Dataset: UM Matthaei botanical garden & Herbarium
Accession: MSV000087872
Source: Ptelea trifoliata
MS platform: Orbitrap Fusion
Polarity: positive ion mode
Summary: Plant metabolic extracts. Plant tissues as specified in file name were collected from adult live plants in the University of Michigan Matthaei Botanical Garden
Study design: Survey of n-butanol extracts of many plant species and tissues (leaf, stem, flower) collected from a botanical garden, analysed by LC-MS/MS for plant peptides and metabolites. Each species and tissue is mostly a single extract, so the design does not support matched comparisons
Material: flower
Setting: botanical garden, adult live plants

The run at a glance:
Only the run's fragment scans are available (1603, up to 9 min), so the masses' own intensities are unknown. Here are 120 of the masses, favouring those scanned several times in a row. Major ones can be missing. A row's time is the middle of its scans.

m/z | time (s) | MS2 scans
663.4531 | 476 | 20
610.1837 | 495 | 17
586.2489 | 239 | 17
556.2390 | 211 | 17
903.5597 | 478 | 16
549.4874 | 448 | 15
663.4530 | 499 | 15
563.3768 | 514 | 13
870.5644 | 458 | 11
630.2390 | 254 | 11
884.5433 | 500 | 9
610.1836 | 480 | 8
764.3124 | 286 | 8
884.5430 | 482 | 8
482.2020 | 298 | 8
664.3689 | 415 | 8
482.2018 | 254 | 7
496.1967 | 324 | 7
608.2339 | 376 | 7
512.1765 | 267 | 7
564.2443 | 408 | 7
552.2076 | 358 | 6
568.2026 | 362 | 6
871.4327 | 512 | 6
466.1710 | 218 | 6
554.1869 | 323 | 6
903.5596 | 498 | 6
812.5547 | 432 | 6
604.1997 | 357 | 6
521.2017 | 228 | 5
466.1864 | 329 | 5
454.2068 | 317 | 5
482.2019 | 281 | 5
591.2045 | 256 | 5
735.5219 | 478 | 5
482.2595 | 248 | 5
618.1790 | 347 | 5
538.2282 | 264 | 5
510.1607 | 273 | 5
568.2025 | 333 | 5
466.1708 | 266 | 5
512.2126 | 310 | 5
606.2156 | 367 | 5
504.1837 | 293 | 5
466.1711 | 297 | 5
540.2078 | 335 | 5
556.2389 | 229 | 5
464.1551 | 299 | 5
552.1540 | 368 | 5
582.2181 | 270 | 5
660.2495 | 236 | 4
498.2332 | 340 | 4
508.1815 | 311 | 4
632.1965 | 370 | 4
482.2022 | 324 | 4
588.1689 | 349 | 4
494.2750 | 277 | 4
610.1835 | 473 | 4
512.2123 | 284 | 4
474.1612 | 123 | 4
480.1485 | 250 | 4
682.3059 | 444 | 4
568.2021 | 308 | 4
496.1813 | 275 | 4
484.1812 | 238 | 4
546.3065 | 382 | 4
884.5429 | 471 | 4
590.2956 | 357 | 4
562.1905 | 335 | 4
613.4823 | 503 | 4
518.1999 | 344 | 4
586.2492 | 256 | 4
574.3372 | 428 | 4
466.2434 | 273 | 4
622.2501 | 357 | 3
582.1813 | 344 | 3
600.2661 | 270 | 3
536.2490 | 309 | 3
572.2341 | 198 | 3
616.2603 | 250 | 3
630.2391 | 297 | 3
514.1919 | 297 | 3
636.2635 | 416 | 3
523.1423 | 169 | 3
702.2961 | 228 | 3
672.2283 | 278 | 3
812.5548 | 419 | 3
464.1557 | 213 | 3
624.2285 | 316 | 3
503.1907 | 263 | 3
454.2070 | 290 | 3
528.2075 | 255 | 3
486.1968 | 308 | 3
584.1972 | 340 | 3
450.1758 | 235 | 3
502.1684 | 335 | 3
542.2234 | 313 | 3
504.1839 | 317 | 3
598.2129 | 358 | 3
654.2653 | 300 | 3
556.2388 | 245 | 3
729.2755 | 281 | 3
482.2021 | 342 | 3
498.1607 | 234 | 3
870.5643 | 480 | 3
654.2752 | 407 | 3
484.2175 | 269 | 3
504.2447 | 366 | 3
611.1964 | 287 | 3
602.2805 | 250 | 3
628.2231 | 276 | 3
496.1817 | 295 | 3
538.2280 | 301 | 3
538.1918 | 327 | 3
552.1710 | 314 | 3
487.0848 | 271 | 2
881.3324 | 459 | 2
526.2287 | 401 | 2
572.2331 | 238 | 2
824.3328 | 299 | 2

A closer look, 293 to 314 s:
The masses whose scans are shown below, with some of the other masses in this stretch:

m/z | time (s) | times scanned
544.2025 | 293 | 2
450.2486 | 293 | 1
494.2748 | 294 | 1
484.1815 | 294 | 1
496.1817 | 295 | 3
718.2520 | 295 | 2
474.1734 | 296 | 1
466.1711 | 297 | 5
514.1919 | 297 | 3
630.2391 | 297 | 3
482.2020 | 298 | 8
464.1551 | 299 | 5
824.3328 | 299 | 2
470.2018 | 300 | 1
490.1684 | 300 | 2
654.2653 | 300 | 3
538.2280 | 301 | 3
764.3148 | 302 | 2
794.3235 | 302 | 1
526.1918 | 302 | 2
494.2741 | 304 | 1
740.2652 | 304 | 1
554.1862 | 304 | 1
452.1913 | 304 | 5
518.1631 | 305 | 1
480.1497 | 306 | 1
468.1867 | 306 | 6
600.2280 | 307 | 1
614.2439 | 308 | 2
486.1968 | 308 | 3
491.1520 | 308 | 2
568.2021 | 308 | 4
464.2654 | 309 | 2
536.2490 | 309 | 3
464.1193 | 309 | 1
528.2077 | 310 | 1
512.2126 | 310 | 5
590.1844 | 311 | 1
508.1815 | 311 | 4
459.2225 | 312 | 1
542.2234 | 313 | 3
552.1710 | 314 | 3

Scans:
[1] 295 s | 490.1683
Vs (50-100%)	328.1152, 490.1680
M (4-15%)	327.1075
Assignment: Ion formula probably C22H29NNaO10+. (p = 0.52).
Peak assignments: 490.1680 = C22H29NNaO10+ precursor | 328.1152 = C16H19NNaO5+ (C6H10O5 lost) | 327.1075 = C15H19O8+ (C7H10NNaO2 lost)

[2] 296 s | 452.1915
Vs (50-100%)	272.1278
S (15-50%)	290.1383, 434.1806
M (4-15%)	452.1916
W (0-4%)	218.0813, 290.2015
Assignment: The ion is C22H30NO9+. (p = 0.99).
Peak assignments: 452.1916 = C22H30NO9+ precursor | 434.1806 = C22H28NO8+ (H2O lost) | 290.1383 = C16H20NO4+ (C6H10O5 lost) | 272.1278 = C16H18NO3+ (C6H12O6 lost)

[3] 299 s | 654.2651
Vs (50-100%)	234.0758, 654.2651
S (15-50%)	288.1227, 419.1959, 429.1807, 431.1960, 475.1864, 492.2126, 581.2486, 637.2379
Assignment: Losses from the precursor: NH3 to 637.2379, C6H10O5 to 492.2126. Ranked ion formulas (unconfirmed): C33H40N3O11+ 0.33.

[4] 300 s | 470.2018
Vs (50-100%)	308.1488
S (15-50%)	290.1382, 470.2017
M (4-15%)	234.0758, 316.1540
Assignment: Ion C22H32NO10+, likely [M+H]+ of C22H31NO10; structure open. (p = 0.95). Class: Quinolines and derivatives.
Peak assignments: 470.2017 = C22H32NO10+ precursor | 316.1540 = C18H22NO4+ (C4H10O6 lost) | 308.1488 = C16H22NO5+ (C6H10O5 lost) | 290.1382 = C16H20NO4+ (C6H12O6 lost) | 234.0758 = C12H12NO4+

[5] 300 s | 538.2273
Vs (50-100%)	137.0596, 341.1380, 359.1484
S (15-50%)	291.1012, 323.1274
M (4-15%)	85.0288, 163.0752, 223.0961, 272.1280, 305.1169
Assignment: Tentatively Matairesinoside, COc1cc(CC2COC(=O)C2Cc2ccc(OC3OC(CO)C(O)C(O)C3O)c(OC)c2)ccc1O or a related isomer (C26H32O11, [M+NH4]+). (p = 0.53).
Peak assignments: 359.1484 = C20H23O6+ (C6H13NO5 lost) | 341.1380 = C20H21O5+ (C6H15NO6 lost) | 291.1012 = C19H15O3+ | 272.1280 = C16H18NO3+ | 223.0961 = C12H15O4+ | 163.0752 = C10H11O2+ | 137.0596 = C8H9O2+ | 85.0288 = C4H5O2+

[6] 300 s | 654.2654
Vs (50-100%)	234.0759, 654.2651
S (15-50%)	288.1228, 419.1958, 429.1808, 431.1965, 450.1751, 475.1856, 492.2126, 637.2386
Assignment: Losses from the precursor: NH3 to 637.2386, C6H10O5 to 492.2126. Ranked ion formulas (unconfirmed): C33H40N3O11+ 0.34.

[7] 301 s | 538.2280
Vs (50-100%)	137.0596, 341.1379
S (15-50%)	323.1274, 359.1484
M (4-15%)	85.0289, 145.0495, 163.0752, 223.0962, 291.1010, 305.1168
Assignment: Tentatively Matairesinoside, COc1cc(CC2COC(=O)C2Cc2ccc(OC3OC(CO)C(O)C(O)C3O)c(OC)c2)ccc1O or a related isomer (C26H32O11, [M+NH4]+). (p = 0.53).
Peak assignments: 359.1484 = C20H23O6+ (C6H13NO5 lost) | 341.1379 = C20H21O5+ (C6H15NO6 lost) | 291.1010 = C19H15O3+ | 223.0962 = C12H15O4+ | 163.0752 = C10H11O2+ | 145.0495 = C6H9O4+ | 137.0596 = C8H9O2+ | 85.0289 = C4H5O2+

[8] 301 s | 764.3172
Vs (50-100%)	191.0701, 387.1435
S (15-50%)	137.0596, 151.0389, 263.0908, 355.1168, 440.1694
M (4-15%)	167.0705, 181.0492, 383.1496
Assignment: Tentatively COc1cc(C2OC(c3cc(OC)c(OC(CO)C(O)c4ccc(OC5OC(CO)C(O)C(O)C5O)c(OC)c4)c(OC)c3)C3COCC23)ccc1O or a related isomer (C37H46O16, [M+NH4]+). (p = 0.52).
Peak assignments: 440.1694 = C24H26NO7+ | 387.1435 = C21H23O7+ | 383.1496 = C22H23O6+ | 355.1168 = C20H19O6+ | 263.0908 = C14H15O5+ | 191.0701 = C11H11O3+ | 181.0492 = C9H9O4+ | 167.0705 = C9H11O3+ | 151.0389 = C8H7O3+ | 137.0596 = C8H9O2+

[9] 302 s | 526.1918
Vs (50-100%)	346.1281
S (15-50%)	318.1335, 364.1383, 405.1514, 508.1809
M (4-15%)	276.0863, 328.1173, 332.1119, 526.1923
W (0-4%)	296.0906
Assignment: Ion C24H32NO12+, likely [M+H]+ of C24H31NO12; structure open. (p = 0.95).
Chance of each structure for C24H31NO12 [M+H]+: 0.16 C=CC1C(OC2OC(CO)C(O)C(O)C2O)OC=C(C(=O)OC)C1C=CC1=CC(C(=O)O)=CN(CO)C1 (in silico) | 0.84 none of these
Peak assignments: 526.1923 = C24H32NO12+ precursor | 508.1809 = C24H30NO11+ (H2O lost) | 364.1383 = C18H22NO7+ (C6H10O5 lost) | 346.1281 = C18H20NO6+ (C6H12O6 lost) | 332.1119 = C17H18NO6+ (C7H14O6 lost) | 328.1173 = C18H18NO5+ (C6H14O7 lost) | 318.1335 = C17H20NO5+ | 276.0863 = C14H14NO5+

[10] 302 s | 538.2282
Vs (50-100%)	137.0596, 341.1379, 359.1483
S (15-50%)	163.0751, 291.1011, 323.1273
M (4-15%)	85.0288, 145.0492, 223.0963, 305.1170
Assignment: Tentatively Matairesinoside, COc1cc(CC2COC(=O)C2Cc2ccc(OC3OC(CO)C(O)C(O)C3O)c(OC)c2)ccc1O or a related isomer (C26H32O11, [M+NH4]+). (p = 0.53).
Peak assignments: 359.1483 = C20H23O6+ (C6H13NO5 lost) | 341.1379 = C20H21O5+ (C6H15NO6 lost) | 291.1011 = C19H15O3+ | 223.0963 = C12H15O4+ | 163.0751 = C10H11O2+ | 145.0492 = C6H9O4+ | 137.0596 = C8H9O2+ | 85.0288 = C4H5O2+

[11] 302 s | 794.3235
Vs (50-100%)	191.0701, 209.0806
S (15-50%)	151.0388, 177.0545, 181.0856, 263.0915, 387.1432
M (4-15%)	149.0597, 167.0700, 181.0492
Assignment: Tentatively COc1cc(C(O)C(CO)Oc2c(OC)cc(C3OC(c4cc(OC)c(O)c(OC)c4)C4COCC34)cc2OC)ccc1OC1OC(CO)C(O)C(O)C1O or a related isomer (C38H48O17, [M+NH4]+). (p = 0.52).
Peak assignments: 387.1432 = C21H23O7+ | 263.0915 = C14H15O5+ | 209.0806 = C11H13O4+ | 191.0701 = C11H11O3+ | 181.0856 = C10H13O3+ | 181.0492 = C9H9O4+ | 177.0545 = C10H9O3+ | 167.0700 = C9H11O3+ | 151.0388 = C8H7O3+ | 149.0597 = C9H9O2+

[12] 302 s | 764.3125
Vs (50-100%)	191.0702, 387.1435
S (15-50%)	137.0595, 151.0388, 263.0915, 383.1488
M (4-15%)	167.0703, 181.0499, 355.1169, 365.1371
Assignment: Tentatively COc1cc(C2OC(c3cc(OC)c(OC(CO)C(O)c4ccc(OC5OC(CO)C(O)C(O)C5O)c(OC)c4)c(OC)c3)C3COCC23)ccc1O or a related isomer (C37H46O16, [M+NH4]+). (p = 0.52).
Peak assignments: 387.1435 = C21H23O7+ | 383.1488 = C22H23O6+ | 365.1371 = C22H21O5+ | 355.1169 = C20H19O6+ | 263.0915 = C14H15O5+ | 191.0702 = C11H11O3+ | 181.0499 = C9H9O4+ | 167.0703 = C9H11O3+ | 151.0388 = C8H7O3+ | 137.0595 = C8H9O2+

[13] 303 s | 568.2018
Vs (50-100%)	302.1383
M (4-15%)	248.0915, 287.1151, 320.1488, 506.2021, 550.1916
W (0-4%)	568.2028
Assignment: Ion C26H34NO13+, likely [M+H]+ of C26H33NO13; structure open. (p = 0.84).
Peak assignments: 568.2028 = C26H34NO13+ precursor | 550.1916 = C26H32NO12+ (H2O lost) | 506.2021 = C25H32NO10+ (CH2O3 lost) | 320.1488 = C17H22NO5+ | 302.1383 = C17H20NO4+ | 248.0915 = C13H14NO4+

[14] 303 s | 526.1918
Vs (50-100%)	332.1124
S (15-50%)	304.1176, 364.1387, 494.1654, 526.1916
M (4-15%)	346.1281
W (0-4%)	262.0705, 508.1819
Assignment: Ion formula probably C24H32NO12+. (p = 0.84).
Peak assignments: 526.1916 = C24H32NO12+ precursor | 494.1654 = C23H28NO11+ (CH4O lost) | 364.1387 = C18H22NO7+ (C6H10O5 lost) | 346.1281 = C18H20NO6+ (C6H12O6 lost) | 332.1124 = C17H18NO6+ (C7H14O6 lost) | 304.1176 = C16H18NO5+

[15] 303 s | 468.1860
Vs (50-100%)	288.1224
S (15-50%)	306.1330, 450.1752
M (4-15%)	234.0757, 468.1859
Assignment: The ion is C22H30NO10+. (p = 0.99). Class: Quinolines and derivatives.
Peak assignments: 468.1859 = C22H30NO10+ precursor | 450.1752 = C22H28NO9+ (H2O lost) | 306.1330 = C16H20NO5+ (C6H10O5 lost) | 288.1224 = C16H18NO4+ (C6H12O6 lost) | 234.0757 = C12H12NO4+

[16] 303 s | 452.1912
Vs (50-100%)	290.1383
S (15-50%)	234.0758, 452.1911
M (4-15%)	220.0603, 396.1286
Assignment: Ion C22H30NO9+, likely [M+H]+ of C22H29NO9; structure open. (p = 0.73). Class: Quinolines and derivatives.
Peak assignments: 452.1911 = C22H30NO9+ precursor | 396.1286 = C18H22NO9+ (C4H8 lost) | 290.1383 = C16H20NO4+ (C6H10O5 lost) | 234.0758 = C12H12NO4+ | 220.0603 = C11H10NO4+

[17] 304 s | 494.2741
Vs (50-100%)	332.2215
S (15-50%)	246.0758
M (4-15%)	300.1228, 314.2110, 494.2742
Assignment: Ion C26H40NO8+, likely [M+H]+ of C26H39NO8; structure open. (p = 0.71).
Peak assignments: 494.2742 = C26H40NO8+ precursor | 332.2215 = C20H30NO3+ (C6H10O5 lost) | 314.2110 = C20H28NO2+ (C6H12O6 lost) | 246.0758 = C13H12NO4+

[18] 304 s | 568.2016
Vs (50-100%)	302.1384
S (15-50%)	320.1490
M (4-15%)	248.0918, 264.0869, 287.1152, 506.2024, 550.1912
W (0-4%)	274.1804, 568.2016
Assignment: Ion C26H34NO13+, likely [M+H]+ of C26H33NO13; structure open. (p = 0.83).
Peak assignments: 568.2016 = C26H34NO13+ precursor | 550.1912 = C26H32NO12+ (H2O lost) | 506.2024 = C25H32NO10+ (CH2O3 lost) | 320.1490 = C17H22NO5+ | 302.1384 = C17H20NO4+ | 264.0869 = C13H14NO5+ | 248.0918 = C13H14NO4+

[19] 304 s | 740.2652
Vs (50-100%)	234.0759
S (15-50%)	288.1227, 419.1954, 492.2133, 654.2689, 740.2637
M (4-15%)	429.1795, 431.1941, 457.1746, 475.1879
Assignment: Ranked ion formulas (unconfirmed): C36H42N3O14+ 0.22.

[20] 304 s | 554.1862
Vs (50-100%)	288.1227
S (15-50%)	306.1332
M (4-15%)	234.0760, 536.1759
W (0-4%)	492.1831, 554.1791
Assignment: The ion is C25H32NO13+. (p = 1.00).
Peak assignments: 536.1759 = C25H30NO12+ (H2O lost) | 306.1332 = C16H20NO5+ | 288.1227 = C16H18NO4+ | 234.0760 = C12H12NO4+

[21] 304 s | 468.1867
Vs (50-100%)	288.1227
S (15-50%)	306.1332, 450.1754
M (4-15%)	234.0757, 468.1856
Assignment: Ion C22H30NO10+, likely [M+H]+ of C22H29NO10; structure open. (p = 0.93).
Peak assignments: 468.1856 = C22H30NO10+ precursor | 450.1754 = C22H28NO9+ (H2O lost) | 306.1332 = C16H20NO5+ (C6H10O5 lost) | 288.1227 = C16H18NO4+ (C6H12O6 lost) | 234.0757 = C12H12NO4+

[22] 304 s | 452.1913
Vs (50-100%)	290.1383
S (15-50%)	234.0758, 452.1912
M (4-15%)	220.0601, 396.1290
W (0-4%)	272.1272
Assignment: Ion C22H30NO9+, likely [M+H]+ of C22H29NO9; structure open. (p = 0.73).
Peak assignments: 452.1912 = C22H30NO9+ precursor | 396.1290 = C18H22NO9+ (C4H8 lost) | 290.1383 = C16H20NO4+ (C6H10O5 lost) | 234.0758 = C12H12NO4+ | 220.0601 = C11H10NO4+

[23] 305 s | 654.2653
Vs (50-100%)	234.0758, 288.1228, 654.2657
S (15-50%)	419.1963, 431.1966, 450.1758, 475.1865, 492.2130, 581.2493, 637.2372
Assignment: Losses from the precursor: NH3 to 637.2372, C6H10O5 to 492.2130. Ranked ion formulas (unconfirmed): C33H40N3O11+ 0.35.

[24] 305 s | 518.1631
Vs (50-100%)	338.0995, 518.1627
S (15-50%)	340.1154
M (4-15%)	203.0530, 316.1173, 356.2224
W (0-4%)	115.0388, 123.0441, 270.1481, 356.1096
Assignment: Losses from the precursor: C6H12O6 to 338.0995. Ranked ion formulas (unconfirmed): C23H29NNaO11+ 0.50; C29H28NO6S+ 0.14. If right, neutral C23H29NO11, [M+Na]+. Assuming C23H29NNaO11+: fragments: 340.1154 C17H19NNaO5+, 338.0995 C17H17NNaO5+, 316.1173 C17H18NO5+, 203.0530 C6H12NaO6+.

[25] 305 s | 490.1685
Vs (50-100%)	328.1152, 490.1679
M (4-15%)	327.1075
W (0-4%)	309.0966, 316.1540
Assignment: Ion formula probably C22H29NNaO10+. (p = 0.73).
Peak assignments: 490.1679 = C22H29NNaO10+ precursor | 328.1152 = C16H19NNaO5+ (C6H10O5 lost) | 327.1075 = C15H19O8+ (C7H10NNaO2 lost)

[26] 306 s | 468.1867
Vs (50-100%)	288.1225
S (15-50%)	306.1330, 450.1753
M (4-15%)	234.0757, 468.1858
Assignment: The ion is C22H30NO10+. (p = 0.99).
Peak assignments: 468.1858 = C22H30NO10+ precursor | 450.1753 = C22H28NO9+ (H2O lost) | 306.1330 = C16H20NO5+ (C6H10O5 lost) | 288.1225 = C16H18NO4+ (C6H12O6 lost) | 234.0757 = C12H12NO4+

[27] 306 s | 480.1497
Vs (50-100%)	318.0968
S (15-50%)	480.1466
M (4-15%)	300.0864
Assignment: Ion formula probably C22H26NO11+. (p = 0.86).
Peak assignments: 480.1466 = C22H26NO11+ precursor | 318.0968 = C16H16NO6+ (C6H10O5 lost) | 300.0864 = C16H14NO5+ (C6H12O6 lost)

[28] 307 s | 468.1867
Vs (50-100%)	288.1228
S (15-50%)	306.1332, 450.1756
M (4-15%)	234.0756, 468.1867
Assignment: Ion C22H30NO10+, likely [M+H]+ of C22H29NO10; structure open. (p = 0.93).
Peak assignments: 468.1867 = C22H30NO10+ precursor | 450.1756 = C22H28NO9+ (H2O lost) | 306.1332 = C16H20NO5+ (C6H10O5 lost) | 288.1228 = C16H18NO4+ (C6H12O6 lost) | 234.0756 = C12H12NO4+

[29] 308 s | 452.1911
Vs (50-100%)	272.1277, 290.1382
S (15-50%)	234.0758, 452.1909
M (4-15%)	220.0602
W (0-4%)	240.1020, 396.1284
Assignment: Ion C22H30NO9+, likely [M+H]+ of C22H29NO9; structure open. (p = 0.92).
Peak assignments: 452.1909 = C22H30NO9+ precursor | 290.1382 = C16H20NO4+ (C6H10O5 lost) | 272.1277 = C16H18NO3+ (C6H12O6 lost) | 234.0758 = C12H12NO4+ | 220.0602 = C11H10NO4+

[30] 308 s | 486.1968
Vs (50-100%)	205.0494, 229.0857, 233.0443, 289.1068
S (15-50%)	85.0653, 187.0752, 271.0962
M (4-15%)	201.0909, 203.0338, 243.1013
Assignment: Ion C22H32NO11+, likely [M+NH4]+ of C22H28O11; structure open. (p = 0.98).
Peak assignments: 289.1068 = C16H17O5+ (C6H15NO6 lost) | 243.1013 = C15H15O3+ | 233.0443 = C12H9O5+ | 229.0857 = C14H13O3+ | 205.0494 = C11H9O4+ | 203.0338 = C11H7O4+ | 201.0909 = C13H13O2+ | 187.0752 = C12H11O2+ | 85.0653 = C5H9O+

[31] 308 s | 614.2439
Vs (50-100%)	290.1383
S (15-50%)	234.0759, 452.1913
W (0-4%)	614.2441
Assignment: Ion C28H40NO14+, likely [M+H]+ of C28H39NO14; structure open. (p = 0.95).
Peak assignments: 614.2441 = C28H40NO14+ precursor | 452.1913 = C22H30NO9+ (C6H10O5 lost) | 290.1383 = C16H20NO4+ | 234.0759 = C12H12NO4+

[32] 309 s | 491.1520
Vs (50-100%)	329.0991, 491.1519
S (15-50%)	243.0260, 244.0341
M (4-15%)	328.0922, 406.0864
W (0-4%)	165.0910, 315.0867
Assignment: Elutes with scan 30, and the two masses fit one molecule, C22H28O11, as [M+NH4]+ there and [M+Na]+ here. That would make the ion C22H28NaO11+.
Peak assignments: 491.1519 = C22H28NaO11+ precursor | 329.0991 = C16H18NaO6+ (C6H10O5 lost) | 244.0341 = C11H9NaO5+• | 243.0260 = C11H8NaO5+

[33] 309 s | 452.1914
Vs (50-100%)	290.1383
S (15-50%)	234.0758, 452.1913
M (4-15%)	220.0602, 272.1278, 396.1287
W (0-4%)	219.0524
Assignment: Ion C22H30NO9+, likely [M+H]+ of C22H29NO9; structure open. (p = 0.73).
Peak assignments: 452.1913 = C22H30NO9+ precursor | 396.1287 = C18H22NO9+ (C4H8 lost) | 290.1383 = C16H20NO4+ (C6H10O5 lost) | 272.1278 = C16H18NO3+ (C6H12O6 lost) | 234.0758 = C12H12NO4+ | 220.0602 = C11H10NO4+

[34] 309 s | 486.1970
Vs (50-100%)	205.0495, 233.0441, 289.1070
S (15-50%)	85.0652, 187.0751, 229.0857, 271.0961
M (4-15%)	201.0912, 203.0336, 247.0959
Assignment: Ion C22H32NO11+, likely [M+NH4]+ of C22H28O11; structure open. (p = 0.98).
Peak assignments: 289.1070 = C16H17O5+ (C6H15NO6 lost) | 247.0959 = C14H15O4+ | 233.0441 = C12H9O5+ | 229.0857 = C14H13O3+ | 205.0495 = C11H9O4+ | 203.0336 = C11H7O4+ | 201.0912 = C13H13O2+ | 187.0751 = C12H11O2+ | 85.0652 = C5H9O+

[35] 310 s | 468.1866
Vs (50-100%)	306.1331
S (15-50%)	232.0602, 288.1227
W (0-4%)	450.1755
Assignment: The ion is C22H30NO10+. (p = 0.99).
Peak assignments: 306.1331 = C16H20NO5+ (C6H10O5 lost) | 288.1227 = C16H18NO4+ (C6H12O6 lost) | 232.0602 = C12H10NO4+

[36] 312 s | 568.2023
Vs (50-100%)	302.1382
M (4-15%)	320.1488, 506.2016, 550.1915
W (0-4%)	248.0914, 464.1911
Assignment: Ion formula probably C26H34NO13+. (p = 0.84).
Peak assignments: 550.1915 = C26H32NO12+ (H2O lost) | 506.2016 = C25H32NO10+ (CH2O3 lost) | 320.1488 = C17H22NO5+ | 302.1382 = C17H20NO4+

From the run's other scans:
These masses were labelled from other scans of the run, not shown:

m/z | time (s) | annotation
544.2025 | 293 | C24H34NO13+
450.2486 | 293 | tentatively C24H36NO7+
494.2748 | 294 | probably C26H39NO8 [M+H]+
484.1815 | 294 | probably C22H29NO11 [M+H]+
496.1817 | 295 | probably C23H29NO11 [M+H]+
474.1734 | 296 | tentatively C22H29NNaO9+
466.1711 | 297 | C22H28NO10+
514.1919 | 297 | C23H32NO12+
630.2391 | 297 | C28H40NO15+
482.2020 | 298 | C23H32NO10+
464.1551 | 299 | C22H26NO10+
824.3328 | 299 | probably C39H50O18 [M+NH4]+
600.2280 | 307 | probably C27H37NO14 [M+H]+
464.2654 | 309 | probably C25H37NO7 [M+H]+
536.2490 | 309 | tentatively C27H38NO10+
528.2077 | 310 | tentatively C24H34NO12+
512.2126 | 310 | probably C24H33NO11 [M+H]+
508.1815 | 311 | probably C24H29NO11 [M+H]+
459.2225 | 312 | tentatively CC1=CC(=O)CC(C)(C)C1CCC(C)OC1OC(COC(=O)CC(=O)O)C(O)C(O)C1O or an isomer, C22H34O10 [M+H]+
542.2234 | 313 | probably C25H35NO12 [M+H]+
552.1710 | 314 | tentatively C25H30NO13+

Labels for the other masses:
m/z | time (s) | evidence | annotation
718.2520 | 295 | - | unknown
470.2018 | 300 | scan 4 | probably C22H31NO10 [M+H]+
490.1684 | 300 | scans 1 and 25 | tentatively C22H29NNaO10+
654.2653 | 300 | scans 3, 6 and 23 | unknown
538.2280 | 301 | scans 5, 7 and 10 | tentatively Matairesinoside or an isomer, C26H32O11 [M+NH4]+
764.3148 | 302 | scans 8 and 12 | tentatively COc1cc(C2OC(c3cc(OC)c(OC(CO)C(O)c4ccc(OC5OC(CO)C(O)C(O)C5O)c(OC)c4)c(OC)c3)C3COCC23)ccc1O or an isomer, C37H46O16 [M+NH4]+
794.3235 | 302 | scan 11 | tentatively COc1cc(C(O)C(CO)Oc2c(OC)cc(C3OC(c4cc(OC)c(O)c(OC)c4)C4COCC34)cc2OC)ccc1OC1OC(CO)C(O)C(O)C1O or an isomer, C38H48O17 [M+NH4]+
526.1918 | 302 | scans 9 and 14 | probably C24H31NO12 [M+H]+
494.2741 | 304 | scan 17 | probably C26H39NO8 [M+H]+
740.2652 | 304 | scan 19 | unknown
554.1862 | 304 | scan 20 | C25H32NO13+
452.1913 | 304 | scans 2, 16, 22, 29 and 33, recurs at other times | probably C22H29NO9 [M+H]+ (perhaps background, or a peak's tail)
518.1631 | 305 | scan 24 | unknown
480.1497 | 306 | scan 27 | tentatively C22H26NO11+
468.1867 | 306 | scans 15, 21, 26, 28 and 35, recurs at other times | probably C22H29NO10 [M+H]+ (perhaps background, or a peak's tail)
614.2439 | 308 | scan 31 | probably C28H39NO14 [M+H]+
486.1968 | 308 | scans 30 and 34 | probably C22H28O11 [M+NH4]+
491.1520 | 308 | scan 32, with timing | probably [M+Na]+ of the molecule that gives 486.1968 (C22H28O11)
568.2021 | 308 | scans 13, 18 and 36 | probably C26H33NO13 [M+H]+
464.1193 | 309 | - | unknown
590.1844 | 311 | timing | probably [M+Na]+ of the molecule that gives 568.2021 (C26H33NO13)

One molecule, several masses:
- At 308 s, 2 masses probably come from one molecule, C22H28O11: 486.1968 [M+NH4]+ and 491.1520 [M+Na]+.
- At 308 s, 2 masses probably come from one molecule, C26H33NO13: 568.2021 [M+H]+ and 590.1844 [M+Na]+.